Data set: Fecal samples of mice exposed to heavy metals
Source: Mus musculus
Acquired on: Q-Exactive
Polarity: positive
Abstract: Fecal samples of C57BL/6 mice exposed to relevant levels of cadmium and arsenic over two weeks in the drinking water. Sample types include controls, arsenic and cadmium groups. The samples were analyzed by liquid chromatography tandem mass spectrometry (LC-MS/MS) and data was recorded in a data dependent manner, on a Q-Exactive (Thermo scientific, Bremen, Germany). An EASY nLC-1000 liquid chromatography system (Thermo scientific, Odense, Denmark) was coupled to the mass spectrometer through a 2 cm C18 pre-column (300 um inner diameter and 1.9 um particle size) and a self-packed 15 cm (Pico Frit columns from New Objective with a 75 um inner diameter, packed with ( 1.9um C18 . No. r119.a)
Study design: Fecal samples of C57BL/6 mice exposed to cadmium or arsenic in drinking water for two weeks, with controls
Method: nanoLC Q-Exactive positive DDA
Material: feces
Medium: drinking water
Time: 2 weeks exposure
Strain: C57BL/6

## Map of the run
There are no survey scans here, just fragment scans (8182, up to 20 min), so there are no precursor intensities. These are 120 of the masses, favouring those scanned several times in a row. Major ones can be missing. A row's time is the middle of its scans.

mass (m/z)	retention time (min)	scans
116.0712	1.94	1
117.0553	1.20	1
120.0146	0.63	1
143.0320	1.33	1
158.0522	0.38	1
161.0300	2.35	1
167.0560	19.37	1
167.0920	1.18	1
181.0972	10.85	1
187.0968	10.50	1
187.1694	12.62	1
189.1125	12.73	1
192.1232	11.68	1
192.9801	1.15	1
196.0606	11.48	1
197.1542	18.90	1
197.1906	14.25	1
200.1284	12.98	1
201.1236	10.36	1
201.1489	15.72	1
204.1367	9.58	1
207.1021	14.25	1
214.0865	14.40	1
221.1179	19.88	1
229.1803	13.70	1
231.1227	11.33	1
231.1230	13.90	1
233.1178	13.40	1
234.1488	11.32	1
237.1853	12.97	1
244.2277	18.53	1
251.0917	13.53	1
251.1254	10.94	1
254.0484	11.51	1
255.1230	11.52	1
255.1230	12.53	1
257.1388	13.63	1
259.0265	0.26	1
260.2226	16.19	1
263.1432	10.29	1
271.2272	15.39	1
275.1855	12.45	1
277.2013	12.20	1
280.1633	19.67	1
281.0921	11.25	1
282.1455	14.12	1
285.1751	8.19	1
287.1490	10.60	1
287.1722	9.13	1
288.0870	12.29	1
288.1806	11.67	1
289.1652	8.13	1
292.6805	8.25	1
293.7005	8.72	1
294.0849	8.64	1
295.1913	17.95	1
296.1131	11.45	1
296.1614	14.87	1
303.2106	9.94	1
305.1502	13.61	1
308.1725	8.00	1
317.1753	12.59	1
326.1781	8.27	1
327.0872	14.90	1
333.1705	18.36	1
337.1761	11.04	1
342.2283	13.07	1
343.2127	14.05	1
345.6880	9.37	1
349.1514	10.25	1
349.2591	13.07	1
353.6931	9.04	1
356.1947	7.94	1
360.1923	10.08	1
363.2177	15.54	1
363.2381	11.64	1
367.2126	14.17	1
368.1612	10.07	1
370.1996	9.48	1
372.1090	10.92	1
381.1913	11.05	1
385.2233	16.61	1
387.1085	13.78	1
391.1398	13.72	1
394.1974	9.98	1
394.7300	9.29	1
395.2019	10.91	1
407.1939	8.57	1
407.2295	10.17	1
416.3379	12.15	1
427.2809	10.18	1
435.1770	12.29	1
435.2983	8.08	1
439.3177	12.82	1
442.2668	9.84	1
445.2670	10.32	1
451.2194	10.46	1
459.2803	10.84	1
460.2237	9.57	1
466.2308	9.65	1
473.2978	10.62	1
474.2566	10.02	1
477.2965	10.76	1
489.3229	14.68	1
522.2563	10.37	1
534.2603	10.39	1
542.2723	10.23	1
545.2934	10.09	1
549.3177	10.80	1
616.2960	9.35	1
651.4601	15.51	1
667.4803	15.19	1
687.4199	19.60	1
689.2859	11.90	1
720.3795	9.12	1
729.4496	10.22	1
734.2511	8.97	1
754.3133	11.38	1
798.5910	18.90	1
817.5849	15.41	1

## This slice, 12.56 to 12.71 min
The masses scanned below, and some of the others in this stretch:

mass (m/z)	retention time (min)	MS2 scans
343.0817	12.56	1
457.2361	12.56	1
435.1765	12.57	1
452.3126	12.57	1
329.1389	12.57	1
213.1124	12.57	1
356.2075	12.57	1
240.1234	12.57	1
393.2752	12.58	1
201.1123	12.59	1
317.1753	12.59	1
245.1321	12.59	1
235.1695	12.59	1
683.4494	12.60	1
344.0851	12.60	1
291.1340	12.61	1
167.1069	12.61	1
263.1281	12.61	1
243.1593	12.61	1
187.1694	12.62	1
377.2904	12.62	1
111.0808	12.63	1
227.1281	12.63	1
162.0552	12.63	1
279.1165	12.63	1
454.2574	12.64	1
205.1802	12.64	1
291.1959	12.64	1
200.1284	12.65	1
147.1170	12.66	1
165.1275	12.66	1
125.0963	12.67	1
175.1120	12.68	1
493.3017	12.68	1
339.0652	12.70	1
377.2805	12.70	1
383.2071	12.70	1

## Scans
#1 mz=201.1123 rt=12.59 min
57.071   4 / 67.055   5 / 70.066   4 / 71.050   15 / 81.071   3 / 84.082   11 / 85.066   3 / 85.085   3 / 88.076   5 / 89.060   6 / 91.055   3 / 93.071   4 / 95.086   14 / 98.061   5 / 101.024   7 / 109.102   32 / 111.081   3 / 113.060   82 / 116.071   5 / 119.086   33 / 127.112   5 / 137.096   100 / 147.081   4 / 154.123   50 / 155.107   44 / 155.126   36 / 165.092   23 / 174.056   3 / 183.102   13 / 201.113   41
Losses from the precursor: H2O to 183.102, 2 H2O to 165.092, CH2O2 to 155.107, CH2O2 + H2O to 137.096. By mass alone: 113.060 C6H9O2+, 109.102 C8H13+, 101.024 C4H5O3+, 95.086 C7H11+, 89.060 C4H9O2+, 84.082 C5H10N+, 71.050 C4H7O+.

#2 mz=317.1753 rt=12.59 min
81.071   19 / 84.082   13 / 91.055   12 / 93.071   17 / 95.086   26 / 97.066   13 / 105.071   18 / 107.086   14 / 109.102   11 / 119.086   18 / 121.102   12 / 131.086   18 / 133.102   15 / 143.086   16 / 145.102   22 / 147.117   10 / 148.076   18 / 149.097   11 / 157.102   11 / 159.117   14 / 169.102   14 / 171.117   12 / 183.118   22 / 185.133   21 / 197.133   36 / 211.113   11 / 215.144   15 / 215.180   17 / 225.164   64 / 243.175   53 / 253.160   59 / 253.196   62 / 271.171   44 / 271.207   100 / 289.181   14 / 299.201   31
Losses from the precursor: CH2O2 to 271.171, CH2O2 + H2O to 253.160, C2H2O3 to 243.175, C5H8O4 to 185.133. By mass alone: 171.117 C13H15+, 169.102 C13H13+, 159.117 C12H15+, 157.102 C12H13+, 147.117 C11H15+, 145.102 C11H13+, 143.086 C11H11+, 133.102 C10H13+, 131.086 C10H11+, 121.102 C9H13+, 119.086 C9H11+, 109.102 C8H13+, 107.086 C8H11+, 105.071 C8H9+, 97.066 C6H9O+, 95.086 C7H11+, 93.071 C7H9+, 91.055 C7H7+, 84.082 C5H10N+, 81.071 C6H9+.

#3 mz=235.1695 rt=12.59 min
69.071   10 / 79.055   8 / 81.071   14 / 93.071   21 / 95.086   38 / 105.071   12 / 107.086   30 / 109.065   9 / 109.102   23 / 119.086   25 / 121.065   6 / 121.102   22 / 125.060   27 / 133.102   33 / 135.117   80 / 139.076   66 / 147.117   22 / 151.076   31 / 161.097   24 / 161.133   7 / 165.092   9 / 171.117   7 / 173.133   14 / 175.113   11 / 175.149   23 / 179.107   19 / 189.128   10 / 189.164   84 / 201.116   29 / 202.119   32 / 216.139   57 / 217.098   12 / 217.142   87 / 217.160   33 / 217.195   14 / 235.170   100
C15H23O2+; most likely C15H22O2 as [M+H]+. No structure assigned.
Annotated peaks:
  235.170 = precursor
  217.160 = C15H21O+ loss of H2O
  189.164 = C14H21+ loss of CH2O2
  189.128 = C13H17O+ loss of C2H6O
  179.107 = C11H15O2+ loss of C4H8
  175.149 = C13H19+ loss of C2H4O2
  175.113 = C12H15O+ loss of C3H8O
  173.133 = C13H17+ loss of C2H6O2
  171.117 = C13H15+
  165.092 = C10H13O2+ loss of C5H10
  161.133 = C12H17+ loss of C3H6O2
  161.097 = C11H13O+ loss of C4H10O
  151.076 = C9H11O2+ loss of C6H12
  147.117 = C11H15+ loss of C4H8O2
  139.076 = C8H11O2+ loss of C7H12
  135.117 = C10H15+
  133.102 = C10H13+
  125.060 = C7H9O2+
  121.102 = C9H13+
  121.065 = C8H9O+
  119.086 = C9H11+
  109.102 = C8H13+
  109.065 = C7H9O+
  107.086 = C8H11+
  105.071 = C8H9+
  95.086 = C7H11+
  93.071 = C7H9+
  81.071 = C6H9+
  79.055 = C6H7+
  69.071 = C5H9+

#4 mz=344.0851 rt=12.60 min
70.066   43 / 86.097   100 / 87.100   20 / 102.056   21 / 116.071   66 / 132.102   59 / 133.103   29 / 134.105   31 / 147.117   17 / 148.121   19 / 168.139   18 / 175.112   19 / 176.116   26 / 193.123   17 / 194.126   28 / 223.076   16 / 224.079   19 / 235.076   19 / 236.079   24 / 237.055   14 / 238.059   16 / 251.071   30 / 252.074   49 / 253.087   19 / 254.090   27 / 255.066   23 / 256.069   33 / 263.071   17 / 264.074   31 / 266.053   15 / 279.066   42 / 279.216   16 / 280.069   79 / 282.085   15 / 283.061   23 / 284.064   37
Losses from the precursor: C2H4O2 to 284.064, CH2O2 + H2O to 280.069. By mass alone: 116.071 C5H10NO2+, 102.056 C4H8NO2+, 86.097 C5H12N+, 70.066 C4H8N+.

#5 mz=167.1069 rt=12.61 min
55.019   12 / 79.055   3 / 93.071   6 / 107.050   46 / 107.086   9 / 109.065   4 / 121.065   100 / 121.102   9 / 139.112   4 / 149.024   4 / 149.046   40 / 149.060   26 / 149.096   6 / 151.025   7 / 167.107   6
C10H15O2+; most likely C10H14O2 as [M+H]+. No structure assigned.
Annotated peaks:
  167.107 = precursor
  149.096 = C10H13O+ loss of H2O
  121.102 = C9H13+ loss of CH2O2
  121.065 = C8H9O+ loss of C2H6O
  107.086 = C8H11+ loss of C2H4O2
  107.050 = C7H7O+ loss of C3H8O
  93.071 = C7H9+ loss of C3H6O2
  55.019 = C3H3O+

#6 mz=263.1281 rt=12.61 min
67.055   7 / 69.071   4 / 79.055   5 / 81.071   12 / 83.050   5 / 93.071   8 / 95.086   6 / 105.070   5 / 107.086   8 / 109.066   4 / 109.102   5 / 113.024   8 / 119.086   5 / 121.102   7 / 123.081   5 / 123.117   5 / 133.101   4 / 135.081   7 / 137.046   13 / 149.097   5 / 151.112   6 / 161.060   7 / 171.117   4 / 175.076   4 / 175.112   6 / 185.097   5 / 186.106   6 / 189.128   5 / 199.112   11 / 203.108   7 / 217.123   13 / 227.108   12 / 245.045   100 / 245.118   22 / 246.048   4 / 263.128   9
The ion is C15H19O4+. Some main peaks are unassigned, so the spectrum may be mixed.

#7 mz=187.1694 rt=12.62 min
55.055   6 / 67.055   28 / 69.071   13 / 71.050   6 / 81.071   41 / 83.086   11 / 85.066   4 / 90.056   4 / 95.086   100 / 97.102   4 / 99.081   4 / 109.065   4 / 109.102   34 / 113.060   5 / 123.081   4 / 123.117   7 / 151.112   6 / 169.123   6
C11H23O2+; most likely C11H22O2 as [M+H]+. No structure assigned.
Annotated peaks:
  123.117 = C9H15+
  109.102 = C8H13+
  99.081 = C6H11O+ loss of C5H12O
  95.086 = C7H11+
  83.086 = C6H11+
  81.071 = C6H9+
  71.050 = C4H7O+
  69.071 = C5H9+
  67.055 = C5H7+
  55.055 = C4H7+

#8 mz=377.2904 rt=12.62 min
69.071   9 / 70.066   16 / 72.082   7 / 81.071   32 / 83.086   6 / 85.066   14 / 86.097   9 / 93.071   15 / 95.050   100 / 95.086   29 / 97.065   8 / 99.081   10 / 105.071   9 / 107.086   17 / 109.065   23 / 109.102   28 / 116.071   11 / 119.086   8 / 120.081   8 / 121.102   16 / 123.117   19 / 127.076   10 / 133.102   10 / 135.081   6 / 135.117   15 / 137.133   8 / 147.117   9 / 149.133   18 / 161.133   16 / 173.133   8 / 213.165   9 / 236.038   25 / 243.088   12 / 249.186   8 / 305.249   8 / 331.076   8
By mass alone: 173.133 C13H17+, 161.133 C12H17+, 149.133 C11H17+, 147.117 C11H15+, 137.133 C10H17+, 135.117 C10H15+, 135.081 C9H11O+, 133.102 C10H13+, 127.076 C7H11O2+, 123.117 C9H15+, 121.102 C9H13+, 120.081 C8H10N+, 119.086 C9H11+, 116.071 C5H10NO2+, 109.102 C8H13+, 109.065 C7H9O+, 107.086 C8H11+, 105.071 C8H9+, 99.081 C6H11O+, 97.065 C6H9O+, 95.086 C7H11+, 95.050 C6H7O+, 93.071 C7H9+, 86.097 C5H12N+, 85.066 C5H9O+, 83.086 C6H11+, 81.071 C6H9+, 72.082 C4H10N+, 70.066 C4H8N+, 69.071 C5H9+.

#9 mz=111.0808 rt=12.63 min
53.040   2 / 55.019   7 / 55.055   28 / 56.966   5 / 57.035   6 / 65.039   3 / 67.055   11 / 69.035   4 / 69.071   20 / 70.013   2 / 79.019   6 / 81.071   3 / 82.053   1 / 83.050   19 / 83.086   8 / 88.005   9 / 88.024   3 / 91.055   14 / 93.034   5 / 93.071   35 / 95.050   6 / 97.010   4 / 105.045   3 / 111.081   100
C7H11O+; most likely C7H10O as [M+H]+. No structure assigned.
Annotated peaks:
  111.081 = precursor
  95.050 = C6H7O+ loss of CH4
  93.071 = C7H9+ loss of H2O
  83.086 = C6H11+ loss of CO
  83.050 = C5H7O+ loss of C2H4
  81.071 = C6H9+ loss of CH2O
  69.071 = C5H9+ loss of C2H2O
  69.035 = C4H5O+ loss of C3H6
  67.055 = C5H7+ loss of C2H4O
  65.039 = C5H5+ loss of C2H6O
  57.035 = C3H5O+ loss of C4H6
  55.055 = C4H7+ loss of C3H4O
  55.019 = C3H3O+ loss of C4H8
  53.040 = C4H5+ loss of C3H6O

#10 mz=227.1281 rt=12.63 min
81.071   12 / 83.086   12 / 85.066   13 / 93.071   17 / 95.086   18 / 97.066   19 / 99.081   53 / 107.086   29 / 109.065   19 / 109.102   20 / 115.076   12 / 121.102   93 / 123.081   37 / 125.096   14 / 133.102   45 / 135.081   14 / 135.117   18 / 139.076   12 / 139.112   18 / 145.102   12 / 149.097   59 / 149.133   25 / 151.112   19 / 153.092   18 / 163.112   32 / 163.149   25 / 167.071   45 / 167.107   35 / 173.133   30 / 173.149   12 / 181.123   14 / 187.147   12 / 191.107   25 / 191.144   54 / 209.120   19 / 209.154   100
C12H19O4+; most likely C12H18O4 as [M+H]+. No structure assigned.
Annotated peaks:
  191.107 = C12H15O2+ loss of 2 H2O
  181.123 = C11H17O2+ loss of CH2O2
  167.107 = C10H15O2+ loss of C2H4O2
  167.071 = C9H11O3+ loss of C3H8O
  163.112 = C11H15O+ loss of CH2O2 + H2O
  153.092 = C9H13O2+ loss of C3H6O2
  151.112 = C10H15O+ loss of C2H4O3
  149.133 = C11H17+ loss of CH2O4
  149.097 = C10H13O+ loss of C2H6O3
  145.102 = C11H13+
  139.112 = C9H15O+ loss of C3H4O3
  139.076 = C8H11O2+ loss of C4H8O2
  135.117 = C10H15+ loss of C2H4O4
  135.081 = C9H11O+ loss of C3H8O3
  133.102 = C10H13+ loss of C2H6O4
  125.096 = C8H13O+
  123.081 = C8H11O+
  121.102 = C9H13+
  115.076 = C6H11O2+
  109.102 = C8H13+
  109.065 = C7H9O+
  107.086 = C8H11+
  99.081 = C6H11O+
  97.066 = C6H9O+
  95.086 = C7H11+
  93.071 = C7H9+
  85.066 = C5H9O+
  83.086 = C6H11+
  81.071 = C6H9+

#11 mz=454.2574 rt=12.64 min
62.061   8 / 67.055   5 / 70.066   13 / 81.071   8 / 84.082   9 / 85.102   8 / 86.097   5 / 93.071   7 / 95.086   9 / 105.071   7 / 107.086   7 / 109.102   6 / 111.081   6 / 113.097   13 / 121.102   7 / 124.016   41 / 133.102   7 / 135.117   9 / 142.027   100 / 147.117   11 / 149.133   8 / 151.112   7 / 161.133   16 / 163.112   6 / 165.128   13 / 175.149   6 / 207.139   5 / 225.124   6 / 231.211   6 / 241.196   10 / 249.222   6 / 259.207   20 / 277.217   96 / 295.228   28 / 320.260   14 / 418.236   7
By mass alone: 161.133 C12H17+, 149.133 C11H17+, 147.117 C11H15+, 135.117 C10H15+, 133.102 C10H13+, 121.102 C9H13+, 113.097 C7H13O+, 111.081 C7H11O+, 109.102 C8H13+, 107.086 C8H11+, 105.071 C8H9+, 95.086 C7H11+, 93.071 C7H9+, 85.102 C6H13+, 84.082 C5H10N+, 81.071 C6H9+, 70.066 C4H8N+, 62.061 C2H8NO+. Tentative formulas, best first: C20H41NO8P+, score 0.41.

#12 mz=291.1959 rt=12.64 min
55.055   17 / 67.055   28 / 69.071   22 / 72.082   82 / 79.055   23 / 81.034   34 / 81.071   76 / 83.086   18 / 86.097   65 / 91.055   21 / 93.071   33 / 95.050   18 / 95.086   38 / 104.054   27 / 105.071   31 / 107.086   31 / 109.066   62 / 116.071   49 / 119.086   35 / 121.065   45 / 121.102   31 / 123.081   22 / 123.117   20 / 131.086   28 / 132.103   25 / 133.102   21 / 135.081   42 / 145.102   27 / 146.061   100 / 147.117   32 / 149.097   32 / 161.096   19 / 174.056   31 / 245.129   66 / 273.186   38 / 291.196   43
Losses from the precursor: H2O to 273.186. By mass alone: 147.117 C11H15+, 145.102 C11H13+, 133.102 C10H13+, 131.086 C10H11+, 123.117 C9H15+, 123.081 C8H11O+, 121.102 C9H13+, 121.065 C8H9O+, 119.086 C9H11+, 109.066 C7H9O+, 107.086 C8H11+, 105.071 C8H9+, 95.086 C7H11+, 95.050 C6H7O+, 93.071 C7H9+, 91.055 C7H7+, 86.097 C5H12N+, 83.086 C6H11+, 81.071 C6H9+, 81.034 C5H5O+, 79.055 C6H7+, 72.082 C4H10N+, 69.071 C5H9+, 67.055 C5H7+, 55.055 C4H7+.

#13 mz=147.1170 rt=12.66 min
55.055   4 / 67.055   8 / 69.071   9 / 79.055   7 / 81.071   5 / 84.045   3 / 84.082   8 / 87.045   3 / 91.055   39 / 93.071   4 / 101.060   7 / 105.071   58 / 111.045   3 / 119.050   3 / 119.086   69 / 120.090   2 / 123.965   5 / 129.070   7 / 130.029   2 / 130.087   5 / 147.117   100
Losses from the precursor: C2H4 to 119.086, C3H6 to 105.071, C4H8 to 91.055, C6H6 to 69.071. By mass alone: 119.086 C9H11+, 105.071 C8H9+, 93.071 C7H9+, 91.055 C7H7+, 81.071 C6H9+, 79.055 C6H7+, 69.071 C5H9+, 67.055 C5H7+, 55.055 C4H7+.

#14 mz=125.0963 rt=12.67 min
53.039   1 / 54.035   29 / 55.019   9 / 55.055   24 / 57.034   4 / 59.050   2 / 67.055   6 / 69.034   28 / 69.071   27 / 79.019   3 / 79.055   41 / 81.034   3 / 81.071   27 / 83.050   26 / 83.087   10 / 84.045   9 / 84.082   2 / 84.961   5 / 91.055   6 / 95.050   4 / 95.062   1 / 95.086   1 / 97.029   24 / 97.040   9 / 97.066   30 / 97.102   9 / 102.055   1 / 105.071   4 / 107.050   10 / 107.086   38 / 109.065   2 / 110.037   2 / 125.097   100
C8H13O+; most likely C8H12O as [M+H]+. No structure assigned.
Annotated peaks:
  125.097 = precursor
  107.086 = C8H11+ loss of H2O
  97.102 = C7H13+ loss of CO
  97.066 = C6H9O+ loss of C2H4
  95.050 = C6H7O+ loss of C2H6
  91.055 = C7H7+
  83.087 = C6H11+ loss of C2H2O
  83.050 = C5H7O+ loss of C3H6
  81.071 = C6H9+ loss of C2H4O
  81.034 = C5H5O+ loss of C3H8
  79.055 = C6H7+ loss of C2H6O
  69.071 = C5H9+ loss of C3H4O
  69.034 = C4H5O+ loss of C4H8
  67.055 = C5H7+ loss of C3H6O
  59.050 = C3H7O+ loss of C5H6
  57.034 = C3H5O+ loss of C5H8
  55.055 = C4H7+ loss of C4H6O
  55.019 = C3H3O+ loss of C5H10
Candidates for C8H12O [M+H]+, with the chance of each:
  0.09 1,5-Octadien-3-one, C=CC(=O)CC=CCC
  0.07 3-methyl-2-methylidenecyclohexan-1-one, C=C1C(=O)CCCC1C
  0.06 octa-2,5-dienal, CCC=CCC=CC=O
  0.06 6-methylhepta-2,5-dienal, CC(C)=CCC=CC=O
  0.04 5-methylcyclohepta-1,4-dien-1-ol, CC1=CCC=C(O)CC1
  0.68 not listed

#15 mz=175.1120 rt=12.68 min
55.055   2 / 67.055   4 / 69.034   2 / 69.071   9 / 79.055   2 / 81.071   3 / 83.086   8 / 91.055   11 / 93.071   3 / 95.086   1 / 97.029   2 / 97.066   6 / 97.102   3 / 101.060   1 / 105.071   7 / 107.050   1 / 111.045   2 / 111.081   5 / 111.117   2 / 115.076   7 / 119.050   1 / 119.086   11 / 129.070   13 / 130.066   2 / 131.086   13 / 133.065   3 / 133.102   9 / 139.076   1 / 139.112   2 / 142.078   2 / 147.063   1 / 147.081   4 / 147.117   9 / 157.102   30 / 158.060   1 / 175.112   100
The ion is C12H15O+.
Annotated peaks:
  175.112 = precursor
  157.102 = C12H13+ loss of H2O
  147.117 = C11H15+ loss of CO
  147.081 = C10H11O+ loss of C2H4
  133.102 = C10H13+ loss of C2H2O
  133.065 = C9H9O+ loss of C3H6
  131.086 = C10H11+ loss of C2H4O
  129.070 = C10H9+ loss of C2H6O
  119.086 = C9H11+ loss of C3H4O
  111.081 = C7H11O+ loss of C5H4
  107.050 = C7H7O+ loss of C5H8
  105.071 = C8H9+ loss of C4H6O
  97.066 = C6H9O+ loss of C6H6
  95.086 = C7H11+ loss of C5H4O
  93.071 = C7H9+ loss of C5H6O
  91.055 = C7H7+ loss of C5H8O
  83.086 = C6H11+ loss of C6H4O
  81.071 = C6H9+ loss of C6H6O
  79.055 = C6H7+ loss of C6H8O
  69.071 = C5H9+
  69.034 = C4H5O+
  67.055 = C5H7+
  55.055 = C4H7+

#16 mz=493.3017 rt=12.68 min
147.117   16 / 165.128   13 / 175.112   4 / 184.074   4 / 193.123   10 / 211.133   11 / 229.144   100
The ion is C24H45O10+.
Annotated peaks:
  229.144 = C12H21O4+
  211.133 = C12H19O3+
  193.123 = C12H17O2+
  175.112 = C12H15O+
  165.128 = C11H17O+
  147.117 = C11H15+

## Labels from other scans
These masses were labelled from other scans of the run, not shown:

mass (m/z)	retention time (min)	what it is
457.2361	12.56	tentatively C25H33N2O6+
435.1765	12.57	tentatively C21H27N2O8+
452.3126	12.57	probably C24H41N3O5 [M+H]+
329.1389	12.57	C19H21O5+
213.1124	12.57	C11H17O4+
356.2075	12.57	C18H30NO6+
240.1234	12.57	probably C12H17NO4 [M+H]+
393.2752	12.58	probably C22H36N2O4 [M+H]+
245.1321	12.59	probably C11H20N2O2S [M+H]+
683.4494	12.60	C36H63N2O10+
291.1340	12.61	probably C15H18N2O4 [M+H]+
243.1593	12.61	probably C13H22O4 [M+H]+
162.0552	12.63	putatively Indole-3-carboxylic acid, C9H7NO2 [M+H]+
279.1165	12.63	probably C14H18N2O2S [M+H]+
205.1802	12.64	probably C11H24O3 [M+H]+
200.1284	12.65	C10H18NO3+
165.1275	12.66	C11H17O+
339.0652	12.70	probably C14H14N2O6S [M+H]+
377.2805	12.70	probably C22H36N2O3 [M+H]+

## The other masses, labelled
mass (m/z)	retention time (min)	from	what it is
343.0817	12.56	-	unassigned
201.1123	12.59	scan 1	unassigned
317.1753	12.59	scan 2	unassigned
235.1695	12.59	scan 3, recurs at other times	probably C15H22O2 [M+H]+ (perhaps background, or a peak's tail)
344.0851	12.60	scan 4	unassigned
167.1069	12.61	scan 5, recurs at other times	probably C10H14O2 [M+H]+ (perhaps background, or a peak's tail)
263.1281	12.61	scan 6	probably C15H19O4+ (the spectrum may be mixed)
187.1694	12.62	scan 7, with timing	probably [M+H-H2O]+ of the molecule that gives 205.1802 (C11H24O3)
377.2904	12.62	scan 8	unassigned
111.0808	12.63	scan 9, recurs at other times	probably C7H10O [M+H]+ (perhaps background, or a peak's tail)
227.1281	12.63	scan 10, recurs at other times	probably C12H18O4 [M+H]+ (perhaps background, or a peak's tail)
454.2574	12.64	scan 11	unassigned
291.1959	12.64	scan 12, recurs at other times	unassigned (perhaps background, or a peak's tail)
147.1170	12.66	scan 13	unassigned
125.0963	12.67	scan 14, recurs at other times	probably C8H12O [M+H]+ (perhaps background, or a peak's tail)
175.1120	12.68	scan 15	C12H15O+
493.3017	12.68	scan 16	C24H45O10+
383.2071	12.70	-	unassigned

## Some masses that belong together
- At 12.64 min, 2 masses probably come from one molecule, C11H24O3: 205.1802 [M+H]+ and 187.1694 [M+H-H2O]+.